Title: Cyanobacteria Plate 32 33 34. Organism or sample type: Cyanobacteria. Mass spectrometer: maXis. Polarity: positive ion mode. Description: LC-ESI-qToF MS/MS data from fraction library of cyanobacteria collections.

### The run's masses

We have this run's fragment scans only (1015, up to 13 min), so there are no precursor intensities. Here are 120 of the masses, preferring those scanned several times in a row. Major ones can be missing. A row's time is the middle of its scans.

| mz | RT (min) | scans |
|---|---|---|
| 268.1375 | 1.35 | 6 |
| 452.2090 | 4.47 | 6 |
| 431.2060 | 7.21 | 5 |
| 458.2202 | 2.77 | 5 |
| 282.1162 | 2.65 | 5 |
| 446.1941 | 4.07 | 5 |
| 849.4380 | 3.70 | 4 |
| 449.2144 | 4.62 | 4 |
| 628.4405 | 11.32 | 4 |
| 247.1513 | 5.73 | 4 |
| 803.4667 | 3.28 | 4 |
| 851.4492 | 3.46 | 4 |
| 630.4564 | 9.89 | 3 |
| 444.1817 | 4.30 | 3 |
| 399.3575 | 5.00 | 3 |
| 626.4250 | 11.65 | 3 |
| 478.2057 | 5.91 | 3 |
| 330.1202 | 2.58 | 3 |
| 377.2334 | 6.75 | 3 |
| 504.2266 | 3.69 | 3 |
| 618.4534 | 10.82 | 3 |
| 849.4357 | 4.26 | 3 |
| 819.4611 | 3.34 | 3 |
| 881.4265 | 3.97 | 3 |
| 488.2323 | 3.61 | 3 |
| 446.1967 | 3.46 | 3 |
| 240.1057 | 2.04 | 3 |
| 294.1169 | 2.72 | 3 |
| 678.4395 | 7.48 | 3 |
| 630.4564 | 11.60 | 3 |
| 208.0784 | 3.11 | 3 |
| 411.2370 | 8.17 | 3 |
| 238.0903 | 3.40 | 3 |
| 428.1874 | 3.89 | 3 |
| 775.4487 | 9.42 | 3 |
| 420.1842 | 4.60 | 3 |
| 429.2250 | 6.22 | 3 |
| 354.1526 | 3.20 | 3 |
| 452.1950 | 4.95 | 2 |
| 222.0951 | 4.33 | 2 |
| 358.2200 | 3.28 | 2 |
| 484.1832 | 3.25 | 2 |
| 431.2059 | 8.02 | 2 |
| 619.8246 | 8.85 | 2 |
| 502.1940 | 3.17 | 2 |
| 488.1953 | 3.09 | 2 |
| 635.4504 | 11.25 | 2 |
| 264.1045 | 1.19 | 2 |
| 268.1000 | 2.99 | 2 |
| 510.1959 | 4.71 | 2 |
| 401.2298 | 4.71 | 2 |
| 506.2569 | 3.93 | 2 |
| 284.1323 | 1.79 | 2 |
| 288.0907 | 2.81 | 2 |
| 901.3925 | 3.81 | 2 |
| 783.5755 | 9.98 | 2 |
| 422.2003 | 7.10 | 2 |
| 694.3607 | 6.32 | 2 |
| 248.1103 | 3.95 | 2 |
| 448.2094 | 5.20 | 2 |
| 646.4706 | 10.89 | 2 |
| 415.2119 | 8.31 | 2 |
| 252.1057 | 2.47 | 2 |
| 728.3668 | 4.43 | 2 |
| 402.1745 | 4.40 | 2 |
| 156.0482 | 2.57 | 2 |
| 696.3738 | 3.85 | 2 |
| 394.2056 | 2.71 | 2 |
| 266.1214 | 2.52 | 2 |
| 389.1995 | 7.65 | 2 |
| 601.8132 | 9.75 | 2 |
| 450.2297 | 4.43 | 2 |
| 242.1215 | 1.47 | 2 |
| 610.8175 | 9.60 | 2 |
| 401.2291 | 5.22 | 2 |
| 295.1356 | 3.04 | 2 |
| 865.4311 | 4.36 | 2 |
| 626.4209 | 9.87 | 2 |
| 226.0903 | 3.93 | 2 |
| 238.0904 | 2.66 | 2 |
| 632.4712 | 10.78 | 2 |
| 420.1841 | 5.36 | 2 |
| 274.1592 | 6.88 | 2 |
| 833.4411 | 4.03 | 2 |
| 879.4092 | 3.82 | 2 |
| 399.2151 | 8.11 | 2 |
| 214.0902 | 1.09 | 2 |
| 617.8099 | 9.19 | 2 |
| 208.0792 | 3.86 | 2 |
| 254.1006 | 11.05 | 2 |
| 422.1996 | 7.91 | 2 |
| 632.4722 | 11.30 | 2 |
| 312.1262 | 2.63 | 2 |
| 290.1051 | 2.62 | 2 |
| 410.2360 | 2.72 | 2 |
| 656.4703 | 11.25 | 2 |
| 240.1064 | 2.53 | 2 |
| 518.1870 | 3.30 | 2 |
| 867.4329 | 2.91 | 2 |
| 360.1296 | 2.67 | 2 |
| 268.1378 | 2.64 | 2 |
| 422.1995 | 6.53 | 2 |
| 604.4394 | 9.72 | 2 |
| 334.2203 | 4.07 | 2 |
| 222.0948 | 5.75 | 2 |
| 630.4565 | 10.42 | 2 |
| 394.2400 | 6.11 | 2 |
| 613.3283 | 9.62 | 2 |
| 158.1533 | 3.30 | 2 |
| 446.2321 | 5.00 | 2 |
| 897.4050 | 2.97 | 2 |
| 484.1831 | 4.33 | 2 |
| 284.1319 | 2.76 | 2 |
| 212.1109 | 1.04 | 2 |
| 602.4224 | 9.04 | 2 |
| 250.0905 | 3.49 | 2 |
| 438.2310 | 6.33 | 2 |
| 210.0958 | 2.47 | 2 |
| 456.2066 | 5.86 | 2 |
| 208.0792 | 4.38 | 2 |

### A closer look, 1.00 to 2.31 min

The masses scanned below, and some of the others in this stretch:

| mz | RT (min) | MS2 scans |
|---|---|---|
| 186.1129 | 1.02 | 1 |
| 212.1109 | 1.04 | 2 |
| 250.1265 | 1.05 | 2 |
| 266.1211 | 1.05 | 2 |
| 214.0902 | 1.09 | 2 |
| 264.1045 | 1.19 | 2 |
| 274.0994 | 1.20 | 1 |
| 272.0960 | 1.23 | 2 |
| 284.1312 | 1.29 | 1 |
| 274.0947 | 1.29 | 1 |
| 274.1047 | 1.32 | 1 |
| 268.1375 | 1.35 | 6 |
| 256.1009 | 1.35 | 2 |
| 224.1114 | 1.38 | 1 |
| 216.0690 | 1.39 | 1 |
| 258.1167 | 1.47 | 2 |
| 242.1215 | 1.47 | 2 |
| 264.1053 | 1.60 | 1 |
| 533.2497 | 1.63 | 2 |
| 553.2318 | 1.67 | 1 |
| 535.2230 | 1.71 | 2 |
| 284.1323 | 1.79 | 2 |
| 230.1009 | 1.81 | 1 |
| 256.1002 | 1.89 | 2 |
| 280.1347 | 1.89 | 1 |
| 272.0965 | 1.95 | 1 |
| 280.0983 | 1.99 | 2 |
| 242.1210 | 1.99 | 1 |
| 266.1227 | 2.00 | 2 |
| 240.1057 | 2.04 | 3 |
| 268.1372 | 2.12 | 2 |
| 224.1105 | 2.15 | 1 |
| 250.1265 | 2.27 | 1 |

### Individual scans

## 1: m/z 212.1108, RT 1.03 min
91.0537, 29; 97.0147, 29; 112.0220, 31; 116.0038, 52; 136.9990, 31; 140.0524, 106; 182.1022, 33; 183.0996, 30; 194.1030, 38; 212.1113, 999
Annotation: By mass alone: 91.0537 C7H7+. No formula scored well. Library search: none.

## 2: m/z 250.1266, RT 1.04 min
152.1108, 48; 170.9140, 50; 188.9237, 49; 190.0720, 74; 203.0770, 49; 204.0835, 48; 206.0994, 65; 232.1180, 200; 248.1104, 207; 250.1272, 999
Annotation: Neutral losses: C2H6O to 204.0835. No formula scored well. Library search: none.

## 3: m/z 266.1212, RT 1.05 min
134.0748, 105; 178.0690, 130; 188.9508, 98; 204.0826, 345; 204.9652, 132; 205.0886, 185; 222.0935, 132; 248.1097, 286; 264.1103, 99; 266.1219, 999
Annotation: C14H20NO2S+; most likely C14H19NO2S as [M+H]+. No structure assigned.

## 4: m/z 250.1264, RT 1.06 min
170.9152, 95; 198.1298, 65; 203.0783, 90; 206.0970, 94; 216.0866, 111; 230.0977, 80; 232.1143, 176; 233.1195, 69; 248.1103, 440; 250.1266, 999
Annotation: Neutral losses: H2O to 232.1143. Ranked ion formulas (unconfirmed): C14H20NOS+, score 0.83. If right, neutral C14H19NOS, [M+H]+. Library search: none.

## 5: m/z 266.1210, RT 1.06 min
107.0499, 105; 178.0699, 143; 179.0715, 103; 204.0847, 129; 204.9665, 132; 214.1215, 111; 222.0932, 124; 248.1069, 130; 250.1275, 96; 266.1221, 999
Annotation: Tentative composition C14H20NO2S+. A better scan would help confirm this.

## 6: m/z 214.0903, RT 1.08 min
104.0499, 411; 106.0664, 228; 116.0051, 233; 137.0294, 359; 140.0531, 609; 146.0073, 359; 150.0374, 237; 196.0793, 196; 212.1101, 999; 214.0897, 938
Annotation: Neutral losses: H2O to 196.0793. No formula scored well. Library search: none.

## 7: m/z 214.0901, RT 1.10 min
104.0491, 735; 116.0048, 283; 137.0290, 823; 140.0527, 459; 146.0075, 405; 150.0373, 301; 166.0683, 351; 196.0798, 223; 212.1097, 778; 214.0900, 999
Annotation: Neutral losses: H2O to 196.0798. No formula scored well. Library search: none.

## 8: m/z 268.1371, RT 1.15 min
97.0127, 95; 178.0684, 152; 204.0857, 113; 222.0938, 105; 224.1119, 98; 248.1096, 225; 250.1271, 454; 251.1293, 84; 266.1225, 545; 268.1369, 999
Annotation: C14H22NO2S+; most likely C14H21NO2S as [M+H]+. No structure assigned.

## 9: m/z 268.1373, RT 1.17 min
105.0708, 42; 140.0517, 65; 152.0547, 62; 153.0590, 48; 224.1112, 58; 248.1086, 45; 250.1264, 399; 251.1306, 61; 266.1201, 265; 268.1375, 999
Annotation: C14H22NO2S+; most likely C14H21NO2S as [M+H]+. No structure assigned. Confidence 0.89. Likely class: Azoles.
Annotated peaks:
- 105.0708 = C8H9+
- 250.1264 = C14H20NOS+ loss of H2O
- 268.1375 = precursor

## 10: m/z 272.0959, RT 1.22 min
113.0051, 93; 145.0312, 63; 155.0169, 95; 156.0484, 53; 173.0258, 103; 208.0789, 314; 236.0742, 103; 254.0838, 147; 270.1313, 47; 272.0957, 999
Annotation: C12H18NO4S+; most likely C12H17NO4S as [M+H]+. No structure assigned. Confidence 0.75.
Annotated peaks:
- 113.0051 = C5H5OS+
- 145.0312 = C6H9O2S+
- 155.0169 = C7H7O2S+
- 156.0484 = C7H10NOS+
- 173.0258 = C7H9O3S+ loss of C5H9NO
- 236.0742 = C12H14NO2S+ loss of 2 H2O
- 254.0838 = C12H16NO3S+ loss of H2O
- 272.0957 = precursor

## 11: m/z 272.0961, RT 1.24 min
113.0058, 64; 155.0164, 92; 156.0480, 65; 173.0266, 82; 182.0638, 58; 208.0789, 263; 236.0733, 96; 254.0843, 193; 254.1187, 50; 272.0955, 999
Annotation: C12H18NO4S+; most likely C12H17NO4S as [M+H]+. No structure assigned. Confidence 0.76.
Annotated peaks:
- 113.0058 = C5H5OS+
- 155.0164 = C7H7O2S+
- 156.0480 = C7H10NOS+
- 173.0266 = C7H9O3S+ loss of C5H9NO
- 182.0638 = C9H12NOS+ loss of C3H6O3
- 236.0733 = C12H14NO2S+ loss of 2 H2O
- 254.0843 = C12H16NO3S+ loss of H2O
- 272.0955 = precursor

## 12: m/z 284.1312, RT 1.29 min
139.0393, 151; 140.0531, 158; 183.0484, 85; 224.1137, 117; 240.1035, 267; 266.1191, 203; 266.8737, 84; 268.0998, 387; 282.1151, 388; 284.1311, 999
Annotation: Neutral losses: H2O to 266.1191. Ranked ion formulas (unconfirmed): C14H22NO3S+, score 0.58. If right, neutral C14H21NO3S, [M+H]+. Assuming C14H22NO3S+: assigned product ions: 268.0998 C13H18NO3S+, 266.1191 C14H20NO2S+, 240.1035 C12H18NO2S+, 183.0484 C9H11O2S+, 139.0393 C7H7O3+. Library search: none.

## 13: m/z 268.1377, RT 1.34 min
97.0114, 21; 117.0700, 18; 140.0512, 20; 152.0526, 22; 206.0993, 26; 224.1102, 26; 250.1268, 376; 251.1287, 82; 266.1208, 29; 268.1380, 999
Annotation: C14H22NO2S+; most likely C14H21NO2S as [M+H]+. No structure assigned. Confidence 0.90. Likely class: Azoles.
Annotated peaks:
- 97.0114 = C5H5S+
- 117.0700 = C9H9+
- 206.0993 = C12H16NS+ loss of C2H6O2
- 250.1268 = C14H20NOS+ loss of H2O
- 268.1380 = precursor

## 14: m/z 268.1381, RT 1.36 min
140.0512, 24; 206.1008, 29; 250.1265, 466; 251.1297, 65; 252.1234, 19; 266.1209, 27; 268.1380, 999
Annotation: C14H22NO2S+; most likely C14H21NO2S as [M+H]+. No structure assigned. Confidence 0.90. Likely class: Azoles.
Annotated peaks:
- 206.1008 = C12H16NS+ loss of C2H6O2
- 250.1265 = C14H20NOS+ loss of H2O
- 268.1380 = precursor

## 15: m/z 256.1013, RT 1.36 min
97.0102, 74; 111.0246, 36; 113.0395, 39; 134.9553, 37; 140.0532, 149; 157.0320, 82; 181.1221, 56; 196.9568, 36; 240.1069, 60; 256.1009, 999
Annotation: Ranked ion formulas (unconfirmed): C12H18NO3S+, score 0.17. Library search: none.

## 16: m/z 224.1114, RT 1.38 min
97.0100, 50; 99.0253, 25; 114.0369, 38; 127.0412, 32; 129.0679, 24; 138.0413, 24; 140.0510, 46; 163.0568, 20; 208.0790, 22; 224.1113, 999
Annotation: Tentative composition C12H18NOS+. A better scan would help confirm this.

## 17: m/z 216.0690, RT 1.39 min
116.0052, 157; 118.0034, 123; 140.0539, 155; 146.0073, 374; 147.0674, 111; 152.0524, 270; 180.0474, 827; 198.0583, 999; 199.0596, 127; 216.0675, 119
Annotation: C9H14NO3S+; most likely C9H13NO3S as [M+H]+. No structure assigned. Confidence 0.78.
Annotated peaks:
- 147.0674 = C9H9NO+•
- 180.0474 = C9H10NOS+ loss of 2 H2O
- 198.0583 = C9H12NO2S+ loss of H2O
- 216.0675 = precursor

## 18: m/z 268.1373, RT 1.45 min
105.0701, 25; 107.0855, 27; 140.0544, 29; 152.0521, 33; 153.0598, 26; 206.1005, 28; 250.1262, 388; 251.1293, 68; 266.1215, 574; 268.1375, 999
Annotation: C14H22NO2S+; most likely C14H21NO2S as [M+H]+. No structure assigned.

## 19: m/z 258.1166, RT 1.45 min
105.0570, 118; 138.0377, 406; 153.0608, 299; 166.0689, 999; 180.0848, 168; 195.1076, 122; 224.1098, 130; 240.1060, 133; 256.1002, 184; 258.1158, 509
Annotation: Neutral losses: H2O to 240.1060. Ranked ion formulas (unconfirmed): C12H20NO3S+, score 0.85. If right, neutral C12H19NO3S, [M+H]+. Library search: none.

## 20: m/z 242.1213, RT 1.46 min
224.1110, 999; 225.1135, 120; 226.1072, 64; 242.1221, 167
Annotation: C12H20NO2S+; most likely C12H19NO2S as [M+H]+. No structure assigned. Confidence 0.84.

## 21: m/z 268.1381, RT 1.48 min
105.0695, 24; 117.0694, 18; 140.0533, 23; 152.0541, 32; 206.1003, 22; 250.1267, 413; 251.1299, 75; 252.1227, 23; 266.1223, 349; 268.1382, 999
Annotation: C14H22NO2S+; most likely C14H21NO2S as [M+H]+. No structure assigned.

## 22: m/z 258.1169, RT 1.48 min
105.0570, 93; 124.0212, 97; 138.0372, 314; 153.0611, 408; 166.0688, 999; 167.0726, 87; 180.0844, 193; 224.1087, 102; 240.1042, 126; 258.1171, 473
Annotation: Ranked ion formulas (unconfirmed): C12H20NO3S+, score 0.78. If right, neutral C12H19NO3S, [M+H]+. Assuming C12H20NO3S+: fragments: 240.1042 C12H18NO2S+, 124.0212 C6H6NS+. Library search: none.

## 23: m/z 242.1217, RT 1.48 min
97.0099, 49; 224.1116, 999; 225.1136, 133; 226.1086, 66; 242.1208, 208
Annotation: C12H20NO2S+; most likely C12H19NO2S as [M+H]+. No structure assigned. Confidence 0.84.
Annotated peaks:
- 97.0099 = C5H5S+
- 242.1208 = precursor

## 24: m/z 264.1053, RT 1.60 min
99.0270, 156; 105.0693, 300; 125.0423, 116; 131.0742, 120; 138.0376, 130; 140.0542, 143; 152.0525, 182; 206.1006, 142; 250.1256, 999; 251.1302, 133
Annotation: By mass alone: 105.0693 C8H9+. No formula scored well. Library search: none.

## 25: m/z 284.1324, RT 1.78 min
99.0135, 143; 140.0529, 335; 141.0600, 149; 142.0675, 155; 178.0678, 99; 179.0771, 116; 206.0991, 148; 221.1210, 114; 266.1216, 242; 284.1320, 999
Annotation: C14H22NO3S+; most likely C14H21NO3S as [M+H]+. No structure assigned. Confidence 0.91.
Annotated peaks:
- 142.0675 = C7H12NS+
- 179.0771 = C10H13NS+•
- 206.0991 = C12H16NS+ loss of C2H6O3
- 266.1216 = C14H20NO2S+ loss of H2O
- 284.1320 = precursor

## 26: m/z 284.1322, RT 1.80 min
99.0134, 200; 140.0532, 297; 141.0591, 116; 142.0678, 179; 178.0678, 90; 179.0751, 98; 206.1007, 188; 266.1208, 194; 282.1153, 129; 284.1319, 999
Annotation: C14H22NO3S+; most likely C14H21NO3S as [M+H]+. No structure assigned. Confidence 0.92.
Annotated peaks:
- 142.0678 = C7H12NS+
- 179.0751 = C10H13NS+•
- 206.1007 = C12H16NS+ loss of C2H6O3
- 266.1208 = C14H20NO2S+ loss of H2O
- 284.1319 = precursor

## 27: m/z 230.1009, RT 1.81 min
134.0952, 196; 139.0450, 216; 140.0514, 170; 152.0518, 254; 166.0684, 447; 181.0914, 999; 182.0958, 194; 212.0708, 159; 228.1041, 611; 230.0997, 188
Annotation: No formula scored well. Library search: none.

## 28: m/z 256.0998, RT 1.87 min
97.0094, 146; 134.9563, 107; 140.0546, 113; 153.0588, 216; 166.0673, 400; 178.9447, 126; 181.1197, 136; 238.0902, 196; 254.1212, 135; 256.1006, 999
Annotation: Ranked ion formulas (unconfirmed): C12H18NO3S+, score 0.31. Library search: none.

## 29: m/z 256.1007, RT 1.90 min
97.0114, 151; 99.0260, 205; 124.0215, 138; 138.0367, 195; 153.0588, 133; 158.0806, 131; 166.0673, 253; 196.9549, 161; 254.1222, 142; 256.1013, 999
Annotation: Tentative composition C12H18NO3S+. Confidence 0.57.
Annotated peaks:
- 97.0114 = C5H5S+
- 99.0260 = C5H7S+
- 124.0215 = C6H6NS+
- 158.0806 = C7H12NO3+ loss of C5H6S
- 256.1013 = precursor

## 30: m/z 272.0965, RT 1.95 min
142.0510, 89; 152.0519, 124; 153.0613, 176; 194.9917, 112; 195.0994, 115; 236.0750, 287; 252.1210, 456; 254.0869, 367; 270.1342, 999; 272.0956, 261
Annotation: Neutral losses: 2 H2O to 236.0750. No formula scored well. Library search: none.

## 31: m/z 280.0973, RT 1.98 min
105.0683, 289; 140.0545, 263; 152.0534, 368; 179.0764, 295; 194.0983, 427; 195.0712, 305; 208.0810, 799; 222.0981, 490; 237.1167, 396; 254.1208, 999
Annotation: Tentative composition C17H14NO3+. Some main peaks are unassigned, so the spectrum may be mixed.

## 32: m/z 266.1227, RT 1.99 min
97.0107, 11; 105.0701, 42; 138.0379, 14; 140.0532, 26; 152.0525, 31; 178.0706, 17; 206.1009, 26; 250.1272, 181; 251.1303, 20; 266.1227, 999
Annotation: Neutral losses: C2H4O2 to 206.1009. Ranked ion formulas (unconfirmed): C10H20NO7+, score 0.85; C14H20NO2S+, score 0.14. If right, neutral C10H19NO7, [M+H]+. Assuming C10H20NO7+: peaks explained: 206.1009 C8H16NO5+, 105.0701 C8H9+. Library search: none.

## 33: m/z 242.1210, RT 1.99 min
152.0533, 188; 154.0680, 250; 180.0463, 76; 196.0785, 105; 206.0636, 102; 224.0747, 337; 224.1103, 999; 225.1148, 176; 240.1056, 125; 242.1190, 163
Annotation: C12H20NO2S+; most likely C12H19NO2S as [M+H]+. No structure assigned. Confidence 0.80.
Annotated peaks:
- 196.0785 = C10H14NOS+ loss of C2H6O
- 242.1190 = precursor

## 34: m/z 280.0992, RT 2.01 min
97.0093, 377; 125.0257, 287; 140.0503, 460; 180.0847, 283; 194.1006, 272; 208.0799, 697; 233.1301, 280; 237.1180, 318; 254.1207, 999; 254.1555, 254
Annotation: Tentative composition C17H14NO3+. A better scan would help confirm this. Some main peaks are unassigned, so the spectrum may be mixed.

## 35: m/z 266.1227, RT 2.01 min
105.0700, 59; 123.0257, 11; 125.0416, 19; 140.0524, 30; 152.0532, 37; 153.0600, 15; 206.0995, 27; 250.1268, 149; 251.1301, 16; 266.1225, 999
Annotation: By mass alone: 105.0700 C8H9+. Ranked ion formulas (unconfirmed): C10H20NO7+, score 0.68; C14H20NO2S+, score 0.26. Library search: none.

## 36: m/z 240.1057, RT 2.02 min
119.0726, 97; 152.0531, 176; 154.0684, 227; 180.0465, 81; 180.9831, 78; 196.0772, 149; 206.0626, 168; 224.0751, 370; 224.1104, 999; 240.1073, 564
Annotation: Ranked ion formulas (unconfirmed): C12H18NO2S+, score 0.69. If right, neutral C12H17NO2S, [M+H]+. Assuming C12H18NO2S+: peaks explained: 224.0751 C11H14NO2S+, 206.0626 C11H12NOS+, 180.0465 C9H10NOS+. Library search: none.

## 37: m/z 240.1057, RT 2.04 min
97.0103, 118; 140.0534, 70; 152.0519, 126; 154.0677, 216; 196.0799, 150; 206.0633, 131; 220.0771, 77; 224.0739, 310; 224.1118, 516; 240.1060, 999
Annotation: C12H18NO2S+; most likely C12H17NO2S as [M+H]+. No structure assigned. A better scan would help confirm this. Confidence 0.77.
Annotated peaks:
- 97.0103 = C5H5S+
- 196.0799 = C10H14NOS+ loss of C2H4O
- 206.0633 = C11H12NOS+
- 224.0739 = C11H14NO2S+ loss of CH4
- 240.1060 = precursor

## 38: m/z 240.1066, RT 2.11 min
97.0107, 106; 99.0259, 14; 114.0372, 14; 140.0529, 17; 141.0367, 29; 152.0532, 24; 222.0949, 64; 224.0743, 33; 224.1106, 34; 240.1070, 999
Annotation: C12H18NO2S+; most likely C12H17NO2S as [M+H]+. No structure assigned. Confidence 0.81.
Annotated peaks:
- 97.0107 = C5H5S+
- 99.0259 = C5H7S+
- 114.0372 = C5H8NS+
- 141.0367 = C7H9OS+ loss of C5H9NO
- 222.0949 = C12H16NOS+ loss of H2O
- 224.0743 = C11H14NO2S+ loss of CH4
- 240.1070 = precursor

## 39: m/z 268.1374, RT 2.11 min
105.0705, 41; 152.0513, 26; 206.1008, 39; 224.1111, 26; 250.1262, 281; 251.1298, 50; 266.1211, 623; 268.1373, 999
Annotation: C14H22NO2S+; most likely C14H21NO2S as [M+H]+. No structure assigned.

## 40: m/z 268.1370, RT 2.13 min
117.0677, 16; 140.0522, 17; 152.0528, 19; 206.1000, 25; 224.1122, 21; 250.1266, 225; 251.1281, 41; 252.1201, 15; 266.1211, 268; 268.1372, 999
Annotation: C14H22NO2S+; most likely C14H21NO2S as [M+H]+. No structure assigned.

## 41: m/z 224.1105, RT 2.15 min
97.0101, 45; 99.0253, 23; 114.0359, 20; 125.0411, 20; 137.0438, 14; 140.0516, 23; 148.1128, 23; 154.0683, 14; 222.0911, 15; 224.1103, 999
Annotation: Tentative composition C12H18NOS+. Confidence 0.66.
Annotated peaks:
- 97.0101 = C5H5S+
- 99.0253 = C5H7S+
- 125.0411 = C7H9S+ loss of C5H9NO
- 148.1128 = C10H14N+ loss of C2H4OS

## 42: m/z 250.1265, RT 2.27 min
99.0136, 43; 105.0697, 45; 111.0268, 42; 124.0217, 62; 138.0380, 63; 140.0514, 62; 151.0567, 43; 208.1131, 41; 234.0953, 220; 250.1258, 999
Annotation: Tentative composition C14H20NOS+. Confidence 0.54.
Annotated peaks:
- 105.0697 = C8H9+
- 111.0268 = C6H7S+
- 124.0217 = C6H6NS+
- 151.0567 = C9H11S+ loss of C5H9NO
- 234.0953 = C13H16NOS+ loss of CH4
- 250.1258 = precursor

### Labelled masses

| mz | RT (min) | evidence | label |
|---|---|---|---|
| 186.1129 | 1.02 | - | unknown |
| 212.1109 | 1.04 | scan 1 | unknown |
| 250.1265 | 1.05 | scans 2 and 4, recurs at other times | unknown (perhaps background, or a peak's tail) |
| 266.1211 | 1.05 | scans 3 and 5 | probably C14H19NO2S [M+H]+ |
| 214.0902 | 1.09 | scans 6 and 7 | unknown |
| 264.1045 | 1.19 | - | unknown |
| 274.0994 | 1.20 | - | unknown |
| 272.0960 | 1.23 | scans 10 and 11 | probably C12H17NO4S [M+H]+ |
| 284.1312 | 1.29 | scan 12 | unknown |
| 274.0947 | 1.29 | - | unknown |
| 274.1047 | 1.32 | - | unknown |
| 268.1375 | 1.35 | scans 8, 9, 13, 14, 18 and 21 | probably C14H21NO2S [M+H]+ |
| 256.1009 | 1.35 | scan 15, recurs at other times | unknown (perhaps background, or a peak's tail) |
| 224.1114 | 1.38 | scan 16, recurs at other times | tentatively C12H18NOS+ (perhaps background, or a peak's tail) |
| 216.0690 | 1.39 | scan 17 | probably C9H13NO3S [M+H]+ |
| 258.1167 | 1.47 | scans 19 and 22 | unknown |
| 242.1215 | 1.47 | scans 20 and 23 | probably C12H19NO2S [M+H]+ |
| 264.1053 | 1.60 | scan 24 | unknown |
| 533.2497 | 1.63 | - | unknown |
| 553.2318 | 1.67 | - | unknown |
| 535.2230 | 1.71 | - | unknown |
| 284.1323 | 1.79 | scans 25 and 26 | probably C14H21NO3S [M+H]+ |
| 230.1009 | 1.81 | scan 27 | unknown |
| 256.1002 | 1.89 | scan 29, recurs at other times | tentatively C12H18NO3S+ (perhaps background, or a peak's tail) |
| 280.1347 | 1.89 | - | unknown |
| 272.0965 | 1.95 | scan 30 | unknown |
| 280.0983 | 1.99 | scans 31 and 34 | tentatively C17H14NO3+ (the spectrum may be mixed) |
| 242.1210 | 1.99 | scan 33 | probably C12H19NO2S [M+H]+ |
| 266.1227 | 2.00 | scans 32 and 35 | unknown |
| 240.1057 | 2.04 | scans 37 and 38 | probably C12H17NO2S [M+H]+ |
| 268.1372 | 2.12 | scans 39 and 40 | probably C14H21NO2S [M+H]+ |
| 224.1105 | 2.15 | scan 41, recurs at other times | tentatively C12H18NOS+ (perhaps background, or a peak's tail) |
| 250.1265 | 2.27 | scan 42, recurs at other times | tentatively C14H20NOS+ (perhaps background, or a peak's tail) |